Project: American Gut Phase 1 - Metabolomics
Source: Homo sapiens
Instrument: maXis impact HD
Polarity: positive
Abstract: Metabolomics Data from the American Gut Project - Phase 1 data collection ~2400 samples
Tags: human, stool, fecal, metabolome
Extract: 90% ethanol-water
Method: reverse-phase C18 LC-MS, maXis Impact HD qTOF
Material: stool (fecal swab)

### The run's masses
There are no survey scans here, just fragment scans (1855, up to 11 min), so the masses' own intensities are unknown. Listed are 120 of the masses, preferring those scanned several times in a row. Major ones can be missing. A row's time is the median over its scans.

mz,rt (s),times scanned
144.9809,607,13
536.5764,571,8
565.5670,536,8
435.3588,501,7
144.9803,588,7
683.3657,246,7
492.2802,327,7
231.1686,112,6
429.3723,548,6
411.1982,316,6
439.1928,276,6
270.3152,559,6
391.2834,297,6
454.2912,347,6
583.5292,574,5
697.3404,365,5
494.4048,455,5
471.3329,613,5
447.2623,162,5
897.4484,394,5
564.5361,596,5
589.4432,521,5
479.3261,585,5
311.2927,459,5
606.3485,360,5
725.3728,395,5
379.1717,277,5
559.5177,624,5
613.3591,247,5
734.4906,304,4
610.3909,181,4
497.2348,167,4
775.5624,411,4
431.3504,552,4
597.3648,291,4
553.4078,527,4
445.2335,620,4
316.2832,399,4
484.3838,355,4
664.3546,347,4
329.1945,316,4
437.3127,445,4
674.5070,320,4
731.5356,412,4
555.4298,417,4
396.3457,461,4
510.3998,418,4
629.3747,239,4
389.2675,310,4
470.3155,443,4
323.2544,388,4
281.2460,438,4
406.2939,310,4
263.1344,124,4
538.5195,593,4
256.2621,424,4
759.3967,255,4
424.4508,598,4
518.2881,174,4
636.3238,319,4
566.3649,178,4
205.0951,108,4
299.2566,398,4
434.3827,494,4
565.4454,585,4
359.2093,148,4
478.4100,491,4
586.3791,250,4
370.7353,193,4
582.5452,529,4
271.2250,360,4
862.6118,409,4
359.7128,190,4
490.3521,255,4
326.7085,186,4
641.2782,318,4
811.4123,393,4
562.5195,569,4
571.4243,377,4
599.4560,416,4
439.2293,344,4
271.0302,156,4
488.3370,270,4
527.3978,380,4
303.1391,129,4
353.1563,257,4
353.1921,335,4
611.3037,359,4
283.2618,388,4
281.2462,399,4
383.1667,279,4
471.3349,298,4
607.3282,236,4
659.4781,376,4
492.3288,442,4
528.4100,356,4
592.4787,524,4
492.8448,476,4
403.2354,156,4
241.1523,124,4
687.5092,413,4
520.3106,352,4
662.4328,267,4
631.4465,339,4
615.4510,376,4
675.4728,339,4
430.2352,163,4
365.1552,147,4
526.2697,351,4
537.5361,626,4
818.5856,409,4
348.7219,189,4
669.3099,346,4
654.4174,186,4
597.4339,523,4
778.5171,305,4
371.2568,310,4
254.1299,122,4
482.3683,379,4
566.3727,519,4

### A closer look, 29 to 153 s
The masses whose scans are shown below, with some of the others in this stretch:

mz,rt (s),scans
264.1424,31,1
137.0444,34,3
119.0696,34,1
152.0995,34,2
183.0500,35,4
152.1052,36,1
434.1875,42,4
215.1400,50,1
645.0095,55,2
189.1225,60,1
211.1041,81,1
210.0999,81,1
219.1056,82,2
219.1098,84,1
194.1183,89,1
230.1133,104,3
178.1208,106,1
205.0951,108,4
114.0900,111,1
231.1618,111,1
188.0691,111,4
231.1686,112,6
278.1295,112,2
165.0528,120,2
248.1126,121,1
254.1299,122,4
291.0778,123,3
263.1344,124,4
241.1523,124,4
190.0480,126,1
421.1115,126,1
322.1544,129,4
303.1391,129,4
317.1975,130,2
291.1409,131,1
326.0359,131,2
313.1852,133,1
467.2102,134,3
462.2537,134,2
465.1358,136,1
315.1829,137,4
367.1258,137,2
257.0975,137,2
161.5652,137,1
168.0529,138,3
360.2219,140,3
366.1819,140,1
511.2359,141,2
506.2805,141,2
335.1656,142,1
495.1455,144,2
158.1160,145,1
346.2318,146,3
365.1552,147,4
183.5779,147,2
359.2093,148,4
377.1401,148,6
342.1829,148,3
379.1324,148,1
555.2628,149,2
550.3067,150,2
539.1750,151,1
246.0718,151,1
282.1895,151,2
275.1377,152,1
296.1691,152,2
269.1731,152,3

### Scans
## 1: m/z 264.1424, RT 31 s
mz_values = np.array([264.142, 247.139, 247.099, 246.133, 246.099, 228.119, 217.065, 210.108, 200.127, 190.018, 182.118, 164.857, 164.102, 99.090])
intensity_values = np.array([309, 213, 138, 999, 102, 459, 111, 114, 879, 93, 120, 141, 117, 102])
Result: Likely formula C11H21NO6 ([M+H]+, ion C11H22NO6+). Class: Carboxylic acids and derivatives. This scan alone may not settle the call.
Peak assignments: 200.127 = C10H18NO3+ (CH2O2 + H2O lost); 246.133 = C11H20NO5+ (H2O lost); 264.142 = C11H22NO6+ precursor
Structure candidates for C11H21NO6 [M+H]+, most likely first: CC(C)CC(NCC(=O)C(O)C(O)CO)C(=O)O 0.16; CC(C)CC(NCC1(O)OCC(O)C1O)C(=O)O (in silico) 0.04; none of these 0.80

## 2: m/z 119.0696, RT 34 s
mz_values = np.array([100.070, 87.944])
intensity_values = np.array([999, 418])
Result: Ion formula probably C5H11O3+. This scan alone may not settle the call.

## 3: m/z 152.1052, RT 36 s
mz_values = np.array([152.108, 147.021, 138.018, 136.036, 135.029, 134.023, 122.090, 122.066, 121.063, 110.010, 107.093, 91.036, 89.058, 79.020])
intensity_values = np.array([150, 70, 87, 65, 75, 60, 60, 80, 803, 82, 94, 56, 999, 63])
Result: Neutral losses: CH5N to 121.063. Formula: undetermined. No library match.

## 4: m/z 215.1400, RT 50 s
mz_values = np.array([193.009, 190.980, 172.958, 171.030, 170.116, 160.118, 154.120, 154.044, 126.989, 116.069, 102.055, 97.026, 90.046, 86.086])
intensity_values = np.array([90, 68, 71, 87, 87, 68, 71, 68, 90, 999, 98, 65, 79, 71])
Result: The ion is C10H19N2O3+. This scan alone may not settle the call. Much of the strong signal is not assigned to this ion.

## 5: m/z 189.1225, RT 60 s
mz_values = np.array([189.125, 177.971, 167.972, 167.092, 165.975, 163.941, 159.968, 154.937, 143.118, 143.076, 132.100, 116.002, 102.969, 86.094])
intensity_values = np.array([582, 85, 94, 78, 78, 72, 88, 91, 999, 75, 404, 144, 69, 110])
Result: Neutral losses: CH2O2 to 143.118. Low-mass fragments fit 143.118 C7H15N2O+. Formula: undetermined. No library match.

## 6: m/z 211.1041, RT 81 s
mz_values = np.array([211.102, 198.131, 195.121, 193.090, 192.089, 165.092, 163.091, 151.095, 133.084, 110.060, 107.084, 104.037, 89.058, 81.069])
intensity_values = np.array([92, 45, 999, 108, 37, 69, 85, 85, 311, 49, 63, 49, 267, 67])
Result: Ion formula probably C8H16N2NaO3+. This ion alone may not settle the call. Much of the strong signal is not assigned to this ion.

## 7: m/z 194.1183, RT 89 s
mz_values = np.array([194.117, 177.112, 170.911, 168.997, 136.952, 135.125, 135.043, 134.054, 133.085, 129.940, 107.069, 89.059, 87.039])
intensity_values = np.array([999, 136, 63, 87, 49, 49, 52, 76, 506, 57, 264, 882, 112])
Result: Ion formula probably C11H16NO2+. This scan alone may not settle the call.

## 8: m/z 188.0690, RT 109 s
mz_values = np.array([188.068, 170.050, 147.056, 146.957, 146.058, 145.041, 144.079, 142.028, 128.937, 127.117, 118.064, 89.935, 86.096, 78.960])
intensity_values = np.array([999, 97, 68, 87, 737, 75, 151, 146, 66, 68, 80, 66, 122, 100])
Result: Neutral losses: C2H2O to 146.058, CO2 to 144.079, C2H6O to 142.028. Formula: undetermined. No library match.

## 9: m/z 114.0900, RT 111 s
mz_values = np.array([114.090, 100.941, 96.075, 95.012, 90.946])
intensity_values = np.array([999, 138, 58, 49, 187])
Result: Reads as inorganic or metal-containing ion. This scan alone may not settle the call.

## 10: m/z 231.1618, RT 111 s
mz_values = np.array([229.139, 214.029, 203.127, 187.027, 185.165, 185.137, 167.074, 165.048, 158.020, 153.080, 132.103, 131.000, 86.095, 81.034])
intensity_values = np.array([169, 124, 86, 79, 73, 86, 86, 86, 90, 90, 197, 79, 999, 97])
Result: Low-mass fragments fit 86.095 C5H12N+. Commonly read as 86.095 (leucine or isoleucine immonium), though other structures fit. Formula: undetermined. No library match.

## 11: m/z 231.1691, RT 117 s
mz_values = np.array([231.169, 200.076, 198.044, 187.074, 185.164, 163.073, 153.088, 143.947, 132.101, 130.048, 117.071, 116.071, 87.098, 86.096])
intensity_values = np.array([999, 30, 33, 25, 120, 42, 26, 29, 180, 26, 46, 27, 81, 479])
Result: Likely formula C11H22N2O3 ([M+H]+, ion C11H23N2O3+). Class: Carboxylic acids and derivatives. This scan alone may not settle the call.
Peak assignments: 86.096 = C5H12N+ (C6H11NO3 lost); 116.071 = C5H10NO2+ (C6H13NO lost); 132.101 = C6H14NO2+ (C5H9NO lost); 185.164 = C10H21N2O+ (CH2O2 lost); 231.169 = C11H23N2O3+ precursor
Structure candidates for C11H22N2O3 [M+H]+, most likely first: Valylleucine, CC(C)CC(NC(=O)C(N)C(C)C)C(=O)O 0.07; ValylIsoleucine, CCC(C)C(NC(=O)C(N)C(C)C)C(=O)O 0.06; Leucylvaline, CC(C)CC(N)C(=O)NC(C(=O)O)C(C)C 0.05; CCCCNCC(=O)NC(C(=O)O)C(C)C 0.03; 2-(5-aminopentanoylamino)-4-methylpentanoic acid, CC(C)CC(NC(=O)CCCCN)C(=O)O 0.03; none of these 0.76

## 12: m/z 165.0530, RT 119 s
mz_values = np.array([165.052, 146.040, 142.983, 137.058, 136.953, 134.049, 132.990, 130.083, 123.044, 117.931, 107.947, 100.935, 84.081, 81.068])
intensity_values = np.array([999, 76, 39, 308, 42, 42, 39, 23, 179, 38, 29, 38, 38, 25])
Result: Neutral losses: CO to 137.058. Formula: undetermined. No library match.

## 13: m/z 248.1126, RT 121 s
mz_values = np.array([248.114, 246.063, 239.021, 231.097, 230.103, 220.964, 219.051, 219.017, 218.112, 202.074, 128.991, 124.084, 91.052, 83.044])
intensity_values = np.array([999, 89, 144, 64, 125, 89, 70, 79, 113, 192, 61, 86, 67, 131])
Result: Ion formula probably C11H14N5O2+. This scan alone may not settle the call.

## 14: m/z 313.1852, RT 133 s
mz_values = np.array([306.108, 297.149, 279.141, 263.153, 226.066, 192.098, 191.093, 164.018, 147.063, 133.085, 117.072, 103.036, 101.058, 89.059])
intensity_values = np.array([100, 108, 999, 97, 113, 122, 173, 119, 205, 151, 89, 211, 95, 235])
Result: Low-mass fragments fit 89.059 C4H9O2+. Commonly read as 89.059 (polyethylene glycol unit), though other structures fit. Formula: undetermined. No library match.

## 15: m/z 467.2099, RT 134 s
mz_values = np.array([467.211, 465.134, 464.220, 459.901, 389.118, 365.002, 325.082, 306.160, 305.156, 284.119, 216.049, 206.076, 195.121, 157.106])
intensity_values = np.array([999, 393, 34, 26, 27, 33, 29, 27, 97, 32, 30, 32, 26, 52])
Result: Ion formula probably C18H36NaO12+. This scan alone may not settle the call.

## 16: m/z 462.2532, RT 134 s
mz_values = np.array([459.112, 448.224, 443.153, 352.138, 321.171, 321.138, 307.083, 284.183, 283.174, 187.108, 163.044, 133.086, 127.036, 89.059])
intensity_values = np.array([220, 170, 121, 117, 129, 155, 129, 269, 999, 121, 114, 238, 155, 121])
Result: Ion formula probably C18H40NO12+. This scan alone may not settle the call.

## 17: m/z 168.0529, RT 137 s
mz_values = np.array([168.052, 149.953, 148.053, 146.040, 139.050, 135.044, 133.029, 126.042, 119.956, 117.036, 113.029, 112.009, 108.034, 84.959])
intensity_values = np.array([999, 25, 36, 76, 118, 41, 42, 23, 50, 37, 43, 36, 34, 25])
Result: Neutral losses: C2H2O to 126.042. Low-mass fragments fit 139.050 C6H7N2O2+. Formula: undetermined. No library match.

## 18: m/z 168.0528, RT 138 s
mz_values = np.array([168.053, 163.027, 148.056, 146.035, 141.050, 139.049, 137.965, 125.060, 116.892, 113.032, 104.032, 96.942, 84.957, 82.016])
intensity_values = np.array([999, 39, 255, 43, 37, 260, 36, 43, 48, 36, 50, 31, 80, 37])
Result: Low-mass fragments fit 139.049 C6H7N2O2+. Formula: undetermined. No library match.

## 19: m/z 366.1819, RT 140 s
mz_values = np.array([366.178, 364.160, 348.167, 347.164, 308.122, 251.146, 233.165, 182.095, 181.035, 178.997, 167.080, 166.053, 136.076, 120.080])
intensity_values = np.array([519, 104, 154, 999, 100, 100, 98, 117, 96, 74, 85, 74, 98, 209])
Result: Low-mass fragments fit 136.076 C8H10NO+. Formula: undetermined. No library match.

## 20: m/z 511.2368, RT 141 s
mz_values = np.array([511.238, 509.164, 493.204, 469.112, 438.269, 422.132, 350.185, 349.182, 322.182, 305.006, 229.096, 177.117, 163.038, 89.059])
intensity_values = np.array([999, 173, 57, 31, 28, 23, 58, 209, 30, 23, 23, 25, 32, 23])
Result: Ion formula probably C20H40NaO13+. This ion alone may not settle the call.

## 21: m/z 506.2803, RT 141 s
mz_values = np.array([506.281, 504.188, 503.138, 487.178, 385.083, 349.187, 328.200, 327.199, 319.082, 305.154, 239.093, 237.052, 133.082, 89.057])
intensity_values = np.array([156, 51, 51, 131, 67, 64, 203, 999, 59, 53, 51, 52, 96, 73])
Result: Ion formula probably C20H44NO13+. This scan alone may not settle the call.

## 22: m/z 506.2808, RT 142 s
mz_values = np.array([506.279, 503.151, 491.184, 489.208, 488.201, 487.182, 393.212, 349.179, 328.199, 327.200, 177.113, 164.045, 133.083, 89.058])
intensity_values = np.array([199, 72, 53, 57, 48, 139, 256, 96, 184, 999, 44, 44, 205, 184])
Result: Likely formula C20H40O13 ([M+NH4]+, ion C20H44NO13+). This scan alone may not settle the call.
Peak assignments: 327.200 = C14H31O8+ (C6H13NO5 lost); 393.212 = C18H33O9+; 506.279 = C20H44NO13+ precursor
Structure candidates for C20H40O13 [M+NH4]+, most likely first: OCCOCCOCCOCCOCCOCCOCCOC1OC(CO)C(O)C(O)C1O (in silico) 0.14; none of these 0.86

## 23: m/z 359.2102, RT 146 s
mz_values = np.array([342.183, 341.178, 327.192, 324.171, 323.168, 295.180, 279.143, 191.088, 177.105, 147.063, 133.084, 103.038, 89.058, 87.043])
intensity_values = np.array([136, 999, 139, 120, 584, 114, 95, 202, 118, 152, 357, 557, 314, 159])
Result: Reads as magnesium adduct ion (MgC17H35O4S+). This scan alone may not settle the call.

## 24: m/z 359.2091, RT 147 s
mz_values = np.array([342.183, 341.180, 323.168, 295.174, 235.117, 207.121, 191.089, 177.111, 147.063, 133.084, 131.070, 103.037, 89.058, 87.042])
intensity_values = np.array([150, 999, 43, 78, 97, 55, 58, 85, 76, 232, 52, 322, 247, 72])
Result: Reads as magnesium adduct ion (MgC17H35O4S+).

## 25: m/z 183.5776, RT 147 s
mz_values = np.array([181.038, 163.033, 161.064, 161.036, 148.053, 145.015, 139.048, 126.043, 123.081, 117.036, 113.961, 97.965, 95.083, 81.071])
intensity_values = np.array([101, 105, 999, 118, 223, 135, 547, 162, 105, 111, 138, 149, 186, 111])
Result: Formula: undetermined. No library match.

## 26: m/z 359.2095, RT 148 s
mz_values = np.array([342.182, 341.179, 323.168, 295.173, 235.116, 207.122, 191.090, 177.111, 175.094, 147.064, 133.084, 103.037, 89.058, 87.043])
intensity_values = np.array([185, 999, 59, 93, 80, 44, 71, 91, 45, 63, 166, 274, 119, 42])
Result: Reads as magnesium adduct ion (MgC17H35O4S+).

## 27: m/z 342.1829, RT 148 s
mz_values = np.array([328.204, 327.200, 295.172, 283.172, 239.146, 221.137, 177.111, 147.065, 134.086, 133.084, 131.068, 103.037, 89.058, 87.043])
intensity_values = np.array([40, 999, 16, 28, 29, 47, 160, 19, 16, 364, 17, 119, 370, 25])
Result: Reads as magnesium adduct ion (MgC18H28N3S+).

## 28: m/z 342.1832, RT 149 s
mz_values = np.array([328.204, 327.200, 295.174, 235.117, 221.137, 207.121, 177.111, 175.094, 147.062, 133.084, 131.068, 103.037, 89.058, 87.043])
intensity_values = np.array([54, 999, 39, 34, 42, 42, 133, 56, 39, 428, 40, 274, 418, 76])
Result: Reads as magnesium adduct ion (MgC18H28N3S+).

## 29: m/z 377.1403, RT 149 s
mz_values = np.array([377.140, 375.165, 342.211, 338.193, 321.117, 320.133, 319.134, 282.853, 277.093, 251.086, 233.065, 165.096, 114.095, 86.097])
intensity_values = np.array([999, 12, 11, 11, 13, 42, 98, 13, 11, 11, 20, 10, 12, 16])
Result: Low-mass fragments fit 86.097 C5H12N+. Commonly read as 86.097 (leucine or isoleucine immonium), though other structures fit. Formula: undetermined. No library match.

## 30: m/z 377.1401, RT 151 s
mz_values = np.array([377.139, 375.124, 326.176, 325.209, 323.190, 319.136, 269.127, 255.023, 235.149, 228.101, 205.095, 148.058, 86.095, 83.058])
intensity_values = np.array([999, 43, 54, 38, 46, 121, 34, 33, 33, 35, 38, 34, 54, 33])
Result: Low-mass fragments fit 86.095 C5H12N+. Commonly read as 86.095 (leucine or isoleucine immonium), though other structures fit. Formula: undetermined. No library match.

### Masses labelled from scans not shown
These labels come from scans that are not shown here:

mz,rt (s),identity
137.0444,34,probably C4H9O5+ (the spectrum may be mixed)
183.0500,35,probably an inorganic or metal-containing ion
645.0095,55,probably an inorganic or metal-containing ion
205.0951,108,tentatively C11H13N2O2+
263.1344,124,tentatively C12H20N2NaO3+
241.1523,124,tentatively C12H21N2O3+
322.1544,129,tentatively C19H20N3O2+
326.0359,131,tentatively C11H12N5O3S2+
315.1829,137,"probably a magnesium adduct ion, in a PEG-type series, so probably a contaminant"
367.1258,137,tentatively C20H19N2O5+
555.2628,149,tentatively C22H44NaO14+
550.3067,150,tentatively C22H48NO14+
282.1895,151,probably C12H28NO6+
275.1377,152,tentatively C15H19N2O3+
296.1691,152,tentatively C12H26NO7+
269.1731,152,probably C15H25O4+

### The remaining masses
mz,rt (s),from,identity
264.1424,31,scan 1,probably C11H21NO6 [M+H]+
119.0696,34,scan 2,tentatively C5H11O3+
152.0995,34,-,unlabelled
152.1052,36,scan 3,unlabelled
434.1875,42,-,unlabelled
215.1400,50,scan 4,probably C10H19N2O3+ (the spectrum may be mixed)
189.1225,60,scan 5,unlabelled
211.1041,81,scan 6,tentatively C8H16N2NaO3+ (the spectrum may be mixed)
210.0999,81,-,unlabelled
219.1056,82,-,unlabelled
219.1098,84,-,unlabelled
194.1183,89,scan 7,tentatively C11H16NO2+
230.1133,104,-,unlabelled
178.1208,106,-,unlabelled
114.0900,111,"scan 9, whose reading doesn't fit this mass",unlabelled
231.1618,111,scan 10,unlabelled
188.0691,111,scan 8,unlabelled
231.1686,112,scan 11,probably C11H22N2O3 [M+H]+
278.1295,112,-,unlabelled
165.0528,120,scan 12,unlabelled
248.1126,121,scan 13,tentatively C11H14N5O2+
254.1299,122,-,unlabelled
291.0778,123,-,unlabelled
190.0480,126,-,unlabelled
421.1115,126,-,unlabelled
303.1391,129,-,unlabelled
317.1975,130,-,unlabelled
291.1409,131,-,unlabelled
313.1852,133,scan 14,unlabelled
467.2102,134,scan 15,tentatively C18H36NaO12+
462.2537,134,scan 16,tentatively C18H40NO12+
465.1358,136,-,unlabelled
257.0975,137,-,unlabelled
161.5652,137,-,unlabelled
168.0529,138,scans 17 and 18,unlabelled
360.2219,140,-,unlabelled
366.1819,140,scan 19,unlabelled
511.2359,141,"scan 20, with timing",probably [M+Na]+ of the molecule that gives 506.2805 (C20H40O13)
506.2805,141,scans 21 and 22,probably C20H40O13 [M+NH4]+
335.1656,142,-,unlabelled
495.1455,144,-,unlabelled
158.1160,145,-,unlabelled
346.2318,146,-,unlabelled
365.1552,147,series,"likely a PEG-type polymer or detergent, one of a series 44.026 Da apart in neutral mass"
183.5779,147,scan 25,unlabelled
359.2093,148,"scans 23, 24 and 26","probably a magnesium adduct ion, in a PEG-type series, so probably a contaminant"
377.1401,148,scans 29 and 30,unlabelled
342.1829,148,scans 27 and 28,"probably a magnesium adduct ion, in a PEG-type series, so probably a contaminant"
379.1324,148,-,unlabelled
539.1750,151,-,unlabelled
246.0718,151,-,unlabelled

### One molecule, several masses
- At 141 s, 2 masses probably come from one molecule, C20H40O13: 506.2805 [M+NH4]+ and 511.2359 [M+Na]+.